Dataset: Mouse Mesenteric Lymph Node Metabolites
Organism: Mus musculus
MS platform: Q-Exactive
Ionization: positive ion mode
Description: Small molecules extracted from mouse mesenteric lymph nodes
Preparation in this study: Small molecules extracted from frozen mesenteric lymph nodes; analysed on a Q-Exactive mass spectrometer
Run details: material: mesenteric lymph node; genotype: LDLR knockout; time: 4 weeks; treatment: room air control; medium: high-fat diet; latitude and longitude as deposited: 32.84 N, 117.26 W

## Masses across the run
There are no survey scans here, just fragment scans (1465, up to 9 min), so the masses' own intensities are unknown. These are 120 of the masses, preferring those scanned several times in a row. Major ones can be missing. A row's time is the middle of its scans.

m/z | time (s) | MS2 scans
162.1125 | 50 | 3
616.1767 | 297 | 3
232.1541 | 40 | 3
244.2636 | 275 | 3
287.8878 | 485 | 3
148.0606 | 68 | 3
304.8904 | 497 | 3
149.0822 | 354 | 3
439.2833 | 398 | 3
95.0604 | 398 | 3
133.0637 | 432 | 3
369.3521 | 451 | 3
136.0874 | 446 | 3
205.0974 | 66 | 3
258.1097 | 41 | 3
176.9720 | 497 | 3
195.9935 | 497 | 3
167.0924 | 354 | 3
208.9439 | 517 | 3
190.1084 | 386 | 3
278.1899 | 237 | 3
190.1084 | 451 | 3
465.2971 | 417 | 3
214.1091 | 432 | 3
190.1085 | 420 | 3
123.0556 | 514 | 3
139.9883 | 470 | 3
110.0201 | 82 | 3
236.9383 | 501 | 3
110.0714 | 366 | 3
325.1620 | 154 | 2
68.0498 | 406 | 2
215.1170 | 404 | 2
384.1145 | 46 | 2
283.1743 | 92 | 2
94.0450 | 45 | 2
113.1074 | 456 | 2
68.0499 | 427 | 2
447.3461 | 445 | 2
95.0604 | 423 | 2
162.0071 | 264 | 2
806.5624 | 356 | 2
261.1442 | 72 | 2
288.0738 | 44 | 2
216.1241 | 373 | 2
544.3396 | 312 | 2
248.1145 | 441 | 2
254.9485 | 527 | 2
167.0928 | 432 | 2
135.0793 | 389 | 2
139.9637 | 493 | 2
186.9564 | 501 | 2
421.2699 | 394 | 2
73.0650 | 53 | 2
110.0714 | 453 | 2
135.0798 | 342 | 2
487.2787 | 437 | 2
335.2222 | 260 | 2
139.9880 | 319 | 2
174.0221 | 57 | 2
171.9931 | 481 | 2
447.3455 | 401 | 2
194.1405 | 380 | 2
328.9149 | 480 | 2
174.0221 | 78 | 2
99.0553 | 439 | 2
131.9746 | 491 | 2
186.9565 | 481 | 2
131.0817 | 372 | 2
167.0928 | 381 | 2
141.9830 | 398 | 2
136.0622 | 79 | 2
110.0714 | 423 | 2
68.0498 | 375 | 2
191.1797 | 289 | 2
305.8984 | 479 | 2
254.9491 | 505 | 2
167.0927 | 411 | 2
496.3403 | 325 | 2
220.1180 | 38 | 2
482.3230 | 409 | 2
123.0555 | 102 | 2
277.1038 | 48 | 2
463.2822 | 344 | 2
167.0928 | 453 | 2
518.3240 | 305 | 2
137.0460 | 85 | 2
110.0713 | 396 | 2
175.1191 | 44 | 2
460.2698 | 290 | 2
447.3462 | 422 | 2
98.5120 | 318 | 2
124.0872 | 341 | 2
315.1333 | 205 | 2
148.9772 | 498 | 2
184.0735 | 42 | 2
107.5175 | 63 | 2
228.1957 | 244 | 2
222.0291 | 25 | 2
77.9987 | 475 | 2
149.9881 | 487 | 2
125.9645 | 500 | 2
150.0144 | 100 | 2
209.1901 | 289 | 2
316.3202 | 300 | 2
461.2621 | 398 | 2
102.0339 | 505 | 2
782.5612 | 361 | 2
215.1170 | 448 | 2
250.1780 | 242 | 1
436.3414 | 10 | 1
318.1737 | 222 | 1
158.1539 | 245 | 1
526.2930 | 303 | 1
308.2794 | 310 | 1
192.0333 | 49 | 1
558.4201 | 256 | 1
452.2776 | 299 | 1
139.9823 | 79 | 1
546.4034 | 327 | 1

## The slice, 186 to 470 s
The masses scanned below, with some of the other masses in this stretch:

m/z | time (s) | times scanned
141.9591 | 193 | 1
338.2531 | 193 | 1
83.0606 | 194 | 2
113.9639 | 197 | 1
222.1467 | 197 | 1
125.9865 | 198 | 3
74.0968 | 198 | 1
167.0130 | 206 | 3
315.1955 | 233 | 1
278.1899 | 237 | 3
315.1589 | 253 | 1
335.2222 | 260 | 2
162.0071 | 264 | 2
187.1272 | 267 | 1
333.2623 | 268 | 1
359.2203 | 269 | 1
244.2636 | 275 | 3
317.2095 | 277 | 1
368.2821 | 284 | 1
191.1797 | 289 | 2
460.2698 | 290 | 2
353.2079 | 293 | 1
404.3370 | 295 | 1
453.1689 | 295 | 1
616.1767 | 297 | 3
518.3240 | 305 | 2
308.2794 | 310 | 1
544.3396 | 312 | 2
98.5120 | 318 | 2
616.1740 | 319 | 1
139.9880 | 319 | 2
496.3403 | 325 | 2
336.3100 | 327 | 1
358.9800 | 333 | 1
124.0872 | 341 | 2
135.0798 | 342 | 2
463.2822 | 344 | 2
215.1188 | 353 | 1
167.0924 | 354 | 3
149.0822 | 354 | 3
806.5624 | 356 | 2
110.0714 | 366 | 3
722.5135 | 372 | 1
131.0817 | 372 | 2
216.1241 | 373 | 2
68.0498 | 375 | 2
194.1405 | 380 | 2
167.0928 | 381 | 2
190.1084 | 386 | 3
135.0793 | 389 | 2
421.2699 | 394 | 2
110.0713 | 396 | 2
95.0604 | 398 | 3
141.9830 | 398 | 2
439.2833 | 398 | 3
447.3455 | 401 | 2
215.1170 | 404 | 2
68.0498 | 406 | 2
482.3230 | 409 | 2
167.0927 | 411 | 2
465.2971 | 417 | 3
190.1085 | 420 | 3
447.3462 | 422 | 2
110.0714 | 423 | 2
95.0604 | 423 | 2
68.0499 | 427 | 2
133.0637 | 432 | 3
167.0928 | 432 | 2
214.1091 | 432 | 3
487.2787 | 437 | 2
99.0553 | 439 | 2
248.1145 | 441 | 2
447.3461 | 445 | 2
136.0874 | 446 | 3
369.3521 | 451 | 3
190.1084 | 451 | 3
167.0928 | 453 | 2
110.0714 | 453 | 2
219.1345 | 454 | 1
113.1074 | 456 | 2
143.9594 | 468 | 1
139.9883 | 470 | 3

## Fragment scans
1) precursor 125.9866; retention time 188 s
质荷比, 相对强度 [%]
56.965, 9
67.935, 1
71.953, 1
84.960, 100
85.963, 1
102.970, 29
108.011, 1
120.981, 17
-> Reads as calcium adduct ion (CaC3H4NO2+).

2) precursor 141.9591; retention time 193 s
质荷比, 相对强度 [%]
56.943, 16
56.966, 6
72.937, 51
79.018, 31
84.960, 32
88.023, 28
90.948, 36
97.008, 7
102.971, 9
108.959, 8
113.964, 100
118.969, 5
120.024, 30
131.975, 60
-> Likely inorganic or metal-containing ion.

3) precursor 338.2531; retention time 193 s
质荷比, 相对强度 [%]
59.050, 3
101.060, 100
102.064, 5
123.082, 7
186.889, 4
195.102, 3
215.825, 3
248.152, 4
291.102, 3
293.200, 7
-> Tentative composition C16H36NO6+.
Fragment ions:
- m/z 101.060 C5H9O2+
- m/z 123.082 C8H11O+

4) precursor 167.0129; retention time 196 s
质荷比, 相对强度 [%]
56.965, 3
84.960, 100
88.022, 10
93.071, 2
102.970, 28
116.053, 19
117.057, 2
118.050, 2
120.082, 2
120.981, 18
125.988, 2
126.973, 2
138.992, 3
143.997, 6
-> Likely inorganic or metal-containing ion.

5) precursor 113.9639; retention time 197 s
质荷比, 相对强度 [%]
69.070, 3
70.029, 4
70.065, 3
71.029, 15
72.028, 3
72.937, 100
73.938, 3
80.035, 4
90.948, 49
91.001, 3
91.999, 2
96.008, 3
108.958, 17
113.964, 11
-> Reads as iron adduct ion (FeC2H4NO+).

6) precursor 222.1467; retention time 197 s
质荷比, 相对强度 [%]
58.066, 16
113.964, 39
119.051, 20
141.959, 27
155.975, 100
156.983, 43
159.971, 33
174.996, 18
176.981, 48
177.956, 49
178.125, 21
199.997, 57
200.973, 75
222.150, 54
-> Low-mass fragments fit 58.066 C3H8N+.

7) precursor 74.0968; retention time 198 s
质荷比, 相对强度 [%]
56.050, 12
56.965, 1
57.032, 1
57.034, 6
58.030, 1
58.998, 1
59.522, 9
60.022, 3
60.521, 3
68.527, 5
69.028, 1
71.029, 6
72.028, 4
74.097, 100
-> Tentative composition C4H12N+.

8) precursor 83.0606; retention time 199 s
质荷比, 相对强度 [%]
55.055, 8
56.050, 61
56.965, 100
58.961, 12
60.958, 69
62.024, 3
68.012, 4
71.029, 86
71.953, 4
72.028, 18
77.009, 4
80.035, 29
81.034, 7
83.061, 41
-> Tentative composition C4H7N2+. The call may need more than this one scan. Much of the strong signal is not assigned to this ion.

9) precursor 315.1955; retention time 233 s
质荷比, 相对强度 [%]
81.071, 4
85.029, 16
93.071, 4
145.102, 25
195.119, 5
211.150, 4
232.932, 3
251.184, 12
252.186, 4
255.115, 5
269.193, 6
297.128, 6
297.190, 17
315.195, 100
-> Ion formula C20H27O3+; adduct and structure open. This scan alone may not settle the call.

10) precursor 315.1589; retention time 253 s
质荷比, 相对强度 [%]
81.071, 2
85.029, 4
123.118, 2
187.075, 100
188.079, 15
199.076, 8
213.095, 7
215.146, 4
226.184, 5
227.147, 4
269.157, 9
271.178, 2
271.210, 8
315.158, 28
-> Tentatively CC(=O)c1ccc2c(c1)C(=O)CC1C(C)(C(=O)O)CCCC21C (C19H22O4, [M+H]+).
Fragment ions:
- m/z 187.075 C12H11O2+
- m/z 199.076 C13H11O2+
- m/z 315.158 C19H23O4+ (precursor)
Possible structures for C19H22O4 [M+H]+ (probability):
- CC(=O)c1ccc2c(c1)C(=O)CC1C(C)(C(=O)O)CCCC21C (0.52)
- something else (0.48)

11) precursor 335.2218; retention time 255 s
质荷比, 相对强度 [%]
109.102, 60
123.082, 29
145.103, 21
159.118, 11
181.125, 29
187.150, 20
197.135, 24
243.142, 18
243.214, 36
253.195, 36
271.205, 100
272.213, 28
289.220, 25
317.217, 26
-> Tentative formulas, best first: C20H31O4+, score 0.54. Top candidate: [M+H]+ of C20H30O4. Assuming C20H31O4+: assigned ions: 271.205 C19H27O+, 253.195 C19H25+, 159.118 C12H15+, 109.102 C8H13+. Mass differences fit CH2O2 + H2O to 271.205.

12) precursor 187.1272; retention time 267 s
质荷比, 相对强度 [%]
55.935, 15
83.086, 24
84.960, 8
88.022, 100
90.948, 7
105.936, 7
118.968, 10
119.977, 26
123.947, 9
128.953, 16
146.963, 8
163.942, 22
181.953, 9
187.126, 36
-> Tentative composition C9H19N2S+. The call may need more than this one scan.
Fragment ions:
- m/z 83.086 C6H11+
- m/z 88.022 C3H6NS+
- m/z 187.126 C9H19N2S+ (precursor)
Possible structures for C9H18N2S [M+H]+ (probability):
- 3-cyclohexyl-1,1-dimethylthiourea, CN(C)C(=S)NC1CCCCC1 (0.41)
- something else (0.59)

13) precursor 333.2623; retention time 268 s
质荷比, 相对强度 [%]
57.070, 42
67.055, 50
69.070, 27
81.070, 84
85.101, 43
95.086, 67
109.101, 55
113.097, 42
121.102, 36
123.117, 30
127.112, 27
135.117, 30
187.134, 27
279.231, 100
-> Ion C18H37O5+, likely [M+H]+ of C18H36O5; structure open.
Fragment ions:
- m/z 57.070 C4H9+
- m/z 67.055 C5H7+
- m/z 69.070 C5H9+
- m/z 81.070 C6H9+
- m/z 85.101 C6H13+
- m/z 95.086 C7H11+
- m/z 109.101 C8H13+
- m/z 121.102 C9H13+
- m/z 123.117 C9H15+
- m/z 127.112 C8H15O+
- m/z 135.117 C10H15+
- m/z 187.134 C10H19O3+
- m/z 279.231 C18H31O2+
Possible structures for C18H36O5 [M+H]+ (probability):
- 9,11,12-trihydroxyoctadecanoic acid, CCCCCCC(O)C(O)CC(O)CCCCCCCC(=O)O (0.09)
- 10,11,12-trihydroxyoctadecanoic acid, CCCCCCC(O)C(O)C(O)CCCCCCCCC(=O)O (0.06)
- 9,10,12-trihydroxyoctadecanoic acid, CCCCCCC(O)CC(O)C(O)CCCCCCCC(=O)O (0.05)
- something else (0.80)

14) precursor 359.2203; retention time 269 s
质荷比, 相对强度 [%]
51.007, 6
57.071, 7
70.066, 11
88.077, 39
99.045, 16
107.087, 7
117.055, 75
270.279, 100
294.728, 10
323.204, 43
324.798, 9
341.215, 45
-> Low-mass fragments fit 117.055 C5H9O3+, 107.087 C8H11+, 99.045 C5H7O2+, 88.077 C4H10NO+, 70.066 C4H8N+, 57.071 C4H9+.

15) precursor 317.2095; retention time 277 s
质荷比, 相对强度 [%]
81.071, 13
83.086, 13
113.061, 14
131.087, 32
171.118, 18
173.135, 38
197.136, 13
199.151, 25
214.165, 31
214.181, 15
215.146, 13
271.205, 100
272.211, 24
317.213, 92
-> Tentative composition C20H29O3+.

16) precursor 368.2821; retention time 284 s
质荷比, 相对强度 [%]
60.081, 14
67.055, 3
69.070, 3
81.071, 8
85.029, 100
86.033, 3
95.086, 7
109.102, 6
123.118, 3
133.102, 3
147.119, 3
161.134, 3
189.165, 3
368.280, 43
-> Tentative composition C21H38NO4+. This scan alone may not settle the call.
Fragment ions:
- m/z 60.081 C3H10N+
- m/z 81.071 C6H9+
- m/z 85.029 C4H5O2+
- m/z 95.086 C7H11+
- m/z 109.102 C8H13+
- m/z 368.280 C21H38NO4+ (precursor)

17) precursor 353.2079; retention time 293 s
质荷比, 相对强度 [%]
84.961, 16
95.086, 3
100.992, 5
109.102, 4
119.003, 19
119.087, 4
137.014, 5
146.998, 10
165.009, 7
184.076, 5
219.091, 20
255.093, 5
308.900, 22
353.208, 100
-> Tentative composition C18H34KO4+. Another ion of the same compound would help confirm this.

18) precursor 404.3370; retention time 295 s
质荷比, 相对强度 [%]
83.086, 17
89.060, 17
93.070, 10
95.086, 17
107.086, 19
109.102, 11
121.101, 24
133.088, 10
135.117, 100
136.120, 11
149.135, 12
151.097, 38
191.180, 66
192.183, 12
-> Tentative composition C22H46NO5+. This scan alone may not settle the call.
Fragment ions:
- m/z 83.086 C6H11+
- m/z 93.070 C7H9+
- m/z 95.086 C7H11+
- m/z 107.086 C8H11+
- m/z 109.102 C8H13+
- m/z 121.101 C9H13+
- m/z 135.117 C10H15+
- m/z 151.097 C6H15O4+
- m/z 191.180 C14H23+

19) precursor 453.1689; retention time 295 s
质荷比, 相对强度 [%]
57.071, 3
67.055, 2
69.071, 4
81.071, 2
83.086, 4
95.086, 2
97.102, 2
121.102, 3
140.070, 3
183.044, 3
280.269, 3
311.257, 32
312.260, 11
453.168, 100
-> Low-mass fragments fit 121.102 C9H13+, 97.102 C7H13+, 95.086 C7H11+, 83.086 C6H11+, 81.071 C6H9+, 69.071 C5H9+, 67.055 C5H7+, 57.071 C4H9+.

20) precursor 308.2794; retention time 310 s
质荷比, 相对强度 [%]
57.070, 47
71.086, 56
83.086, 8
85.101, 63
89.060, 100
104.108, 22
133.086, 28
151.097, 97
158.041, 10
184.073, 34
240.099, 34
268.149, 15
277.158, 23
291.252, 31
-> Mass differences fit NH3 to 291.252. Low-mass fragments fit 104.108 C5H14NO+, 89.060 C4H9O2+, 85.101 C6H13+, 83.086 C6H11+, 71.086 C5H11+, 57.070 C4H9+. Often a marker: 104.108 (choline), 89.060 (polyethylene glycol unit); isomers are possible.

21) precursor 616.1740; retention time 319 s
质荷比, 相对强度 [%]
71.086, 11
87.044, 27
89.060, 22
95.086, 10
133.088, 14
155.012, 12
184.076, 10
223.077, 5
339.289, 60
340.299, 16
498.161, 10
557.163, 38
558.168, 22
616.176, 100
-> Low-mass fragments fit 95.086 C7H11+, 89.060 C4H9O2+, 87.044 C4H7O2+, 71.086 C5H11+. Often a marker: 89.060 (polyethylene glycol unit); isomers are possible.

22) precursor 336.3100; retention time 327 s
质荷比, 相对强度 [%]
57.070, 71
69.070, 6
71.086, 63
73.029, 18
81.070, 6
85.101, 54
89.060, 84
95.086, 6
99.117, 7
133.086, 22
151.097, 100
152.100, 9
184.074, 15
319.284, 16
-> Likely Triethylene Glycol Monododecyl Ether, CCCCCCCCCCCCOCCOCCOCCO or a close isomer (C18H38O4, [M+NH4]+).
Fragment ions:
- m/z 57.070 C4H9+
- m/z 69.070 C5H9+
- m/z 71.086 C5H11+
- m/z 73.029 C3H5O2+
- m/z 81.070 C6H9+
- m/z 85.101 C6H13+
- m/z 95.086 C7H11+
- m/z 99.117 C7H15+
- m/z 151.097 C6H15O4+
- m/z 319.284 C18H39O4+

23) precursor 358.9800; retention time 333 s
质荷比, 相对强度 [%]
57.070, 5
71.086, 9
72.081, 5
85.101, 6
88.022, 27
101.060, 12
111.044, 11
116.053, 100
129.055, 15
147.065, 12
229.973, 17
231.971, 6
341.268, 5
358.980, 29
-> Reads as aluminium adduct ion (AlC15H8O7S+).

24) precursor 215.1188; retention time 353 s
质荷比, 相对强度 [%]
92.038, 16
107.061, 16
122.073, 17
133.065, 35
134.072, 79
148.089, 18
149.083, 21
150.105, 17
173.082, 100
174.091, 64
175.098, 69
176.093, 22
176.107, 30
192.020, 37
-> No annotation.

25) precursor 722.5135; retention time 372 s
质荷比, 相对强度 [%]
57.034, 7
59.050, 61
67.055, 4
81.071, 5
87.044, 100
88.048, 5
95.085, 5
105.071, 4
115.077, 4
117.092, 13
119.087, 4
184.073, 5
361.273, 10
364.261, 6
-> Tentative formulas, best first: C41H73NO7P+, score 0.26; C48H68NO4+, score 0.09. Low-mass fragments fit 87.044 C4H7O2+, 59.050 C3H7O+, 57.034 C3H5O+.

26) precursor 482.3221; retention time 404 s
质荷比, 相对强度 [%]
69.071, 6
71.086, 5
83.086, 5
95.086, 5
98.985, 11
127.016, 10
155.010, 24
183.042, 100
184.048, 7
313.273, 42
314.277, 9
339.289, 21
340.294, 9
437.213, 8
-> Tentative composition C23H49NO7P+.
Fragment ions:
- m/z 69.071 C5H9+
- m/z 71.086 C5H11+
- m/z 83.086 C6H11+
- m/z 95.086 C7H11+
- m/z 98.985 H4O4P+
- m/z 127.016 C2H8O4P+
- m/z 155.010 C3H8O5P+
- m/z 183.042 C5H12O5P+
- m/z 313.273 C19H37O3+
- m/z 339.289 C21H39O3+
Possible structures for C23H45O7P [M+NH4]+ (probability):
- CCCCCCCCC=CCCCCCCCC(=O)OCC(O)COP(=O)(O)OCC (0.45)
- CCCCCCCCC=CCCCCCCCC(=O)OCC(O)COP(=O)(OC)OC (0.04)
- something else (0.51)

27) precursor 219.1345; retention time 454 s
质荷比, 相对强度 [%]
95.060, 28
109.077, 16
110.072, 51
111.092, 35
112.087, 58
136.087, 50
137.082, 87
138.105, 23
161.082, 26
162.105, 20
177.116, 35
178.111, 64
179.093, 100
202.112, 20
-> Tentative composition C10H15N6+. Another ion of the same compound would help confirm this.
Fragment ions:
- m/z 95.060 C5H7N2+
- m/z 109.077 C6H9N2+
- m/z 110.072 C5H8N3+
- m/z 111.092 C6H11N2+
- m/z 112.087 C5H10N3+
- m/z 136.087 C7H10N3+
- m/z 137.082 C6H9N4+
- m/z 161.082 C8H9N4+

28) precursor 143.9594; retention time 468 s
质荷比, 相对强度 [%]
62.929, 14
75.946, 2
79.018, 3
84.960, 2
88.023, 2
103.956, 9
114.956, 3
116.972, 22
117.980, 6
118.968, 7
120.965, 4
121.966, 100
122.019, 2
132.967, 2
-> Likely inorganic or metal-containing ion.

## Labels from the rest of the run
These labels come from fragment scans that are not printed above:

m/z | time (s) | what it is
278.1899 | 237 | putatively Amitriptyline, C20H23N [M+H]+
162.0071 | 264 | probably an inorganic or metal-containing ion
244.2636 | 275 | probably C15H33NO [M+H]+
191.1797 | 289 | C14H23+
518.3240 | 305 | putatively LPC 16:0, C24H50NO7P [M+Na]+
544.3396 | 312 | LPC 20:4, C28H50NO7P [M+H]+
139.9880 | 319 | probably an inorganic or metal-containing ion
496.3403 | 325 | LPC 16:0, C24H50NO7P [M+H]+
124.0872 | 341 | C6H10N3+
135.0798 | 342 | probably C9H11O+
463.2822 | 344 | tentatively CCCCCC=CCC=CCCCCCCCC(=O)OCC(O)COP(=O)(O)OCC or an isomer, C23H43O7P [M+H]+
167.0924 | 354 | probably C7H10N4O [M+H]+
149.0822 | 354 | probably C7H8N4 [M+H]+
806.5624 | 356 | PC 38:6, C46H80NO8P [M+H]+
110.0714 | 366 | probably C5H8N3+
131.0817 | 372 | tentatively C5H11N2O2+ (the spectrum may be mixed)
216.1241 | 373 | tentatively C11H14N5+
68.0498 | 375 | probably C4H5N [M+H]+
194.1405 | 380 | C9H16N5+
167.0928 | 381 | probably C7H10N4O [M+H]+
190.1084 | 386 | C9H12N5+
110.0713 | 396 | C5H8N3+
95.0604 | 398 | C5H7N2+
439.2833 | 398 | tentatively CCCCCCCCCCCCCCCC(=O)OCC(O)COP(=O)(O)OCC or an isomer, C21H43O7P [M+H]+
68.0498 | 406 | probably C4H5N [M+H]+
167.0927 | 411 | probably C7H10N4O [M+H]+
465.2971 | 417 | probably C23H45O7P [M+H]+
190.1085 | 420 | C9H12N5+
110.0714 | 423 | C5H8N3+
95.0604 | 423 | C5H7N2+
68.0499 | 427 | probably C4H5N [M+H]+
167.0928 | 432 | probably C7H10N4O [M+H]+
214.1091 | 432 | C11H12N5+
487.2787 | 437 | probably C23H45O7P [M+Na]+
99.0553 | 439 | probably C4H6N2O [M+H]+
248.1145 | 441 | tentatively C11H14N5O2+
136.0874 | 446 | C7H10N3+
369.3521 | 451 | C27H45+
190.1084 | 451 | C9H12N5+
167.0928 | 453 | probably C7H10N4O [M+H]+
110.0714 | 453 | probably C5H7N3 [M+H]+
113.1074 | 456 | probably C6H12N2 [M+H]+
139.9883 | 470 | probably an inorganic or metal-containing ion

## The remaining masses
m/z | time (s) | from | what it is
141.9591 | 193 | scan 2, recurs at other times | probably an inorganic or metal-containing ion (perhaps background, or a peak's tail)
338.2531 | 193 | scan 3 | tentatively C16H36NO6+
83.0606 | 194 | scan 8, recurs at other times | tentatively C4H7N2+ (the spectrum may be mixed) (perhaps background, or a peak's tail)
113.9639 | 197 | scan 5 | probably an iron adduct ion
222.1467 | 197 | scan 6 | unassigned
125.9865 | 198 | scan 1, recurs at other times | probably a calcium adduct ion (perhaps background, or a peak's tail)
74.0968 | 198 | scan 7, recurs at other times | tentatively C4H12N+ (perhaps background, or a peak's tail)
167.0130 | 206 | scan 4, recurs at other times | probably an inorganic or metal-containing ion (perhaps background, or a peak's tail)
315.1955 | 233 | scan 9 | probably C20H27O3+
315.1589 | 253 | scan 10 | tentatively CC(=O)c1ccc2c(c1)C(=O)CC1C(C)(C(=O)O)CCCC21C, C19H22O4 [M+H]+
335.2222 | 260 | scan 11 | unassigned
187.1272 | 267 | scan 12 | tentatively C9H19N2S+
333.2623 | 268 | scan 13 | probably C18H36O5 [M+H]+
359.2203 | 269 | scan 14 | unassigned
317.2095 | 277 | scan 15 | tentatively C20H29O3+
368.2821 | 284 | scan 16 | tentatively C21H38NO4+
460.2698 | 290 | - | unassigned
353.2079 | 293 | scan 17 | tentatively C18H34KO4+
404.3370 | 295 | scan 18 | tentatively C22H46NO5+
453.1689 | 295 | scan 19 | unassigned
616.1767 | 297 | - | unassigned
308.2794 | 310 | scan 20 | unassigned
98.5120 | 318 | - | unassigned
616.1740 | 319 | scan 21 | unassigned
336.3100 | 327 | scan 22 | likely Triethylene Glycol Monododecyl Ether or an isomer, C18H38O4 [M+NH4]+, usually a lab contaminant
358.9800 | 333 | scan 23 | probably an aluminium adduct ion
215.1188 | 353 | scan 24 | unassigned
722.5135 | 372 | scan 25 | unassigned
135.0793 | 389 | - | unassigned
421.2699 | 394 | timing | probably [M+H-H2O]+ of the molecule that gives 439.2833 (tentatively CCCCCCCCCCCCCCCC(=O)OCC(O)COP(=O)(O)OCC or an isomer)
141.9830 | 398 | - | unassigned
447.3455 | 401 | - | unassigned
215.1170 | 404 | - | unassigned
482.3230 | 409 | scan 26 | tentatively C23H49NO7P+
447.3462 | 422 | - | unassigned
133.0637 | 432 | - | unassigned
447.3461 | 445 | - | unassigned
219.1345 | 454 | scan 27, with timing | probably [2M+H]+ of the molecule that gives 110.0714 (C5H7N3)
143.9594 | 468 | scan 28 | probably an inorganic or metal-containing ion

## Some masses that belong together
- At 398 s, 2 masses probably come from one molecule, tentatively CCCCCCCCCCCCCCCC(=O)OCC(O)COP(=O)(O)OCC or an isomer (C21H43O7P): 439.2833 [M+H]+ and 421.2699 [M+H-H2O]+.
- At 453 s, 2 masses probably come from one molecule, C5H7N3: 110.0714 [M+H]+ and 219.1345 [2M+H]+.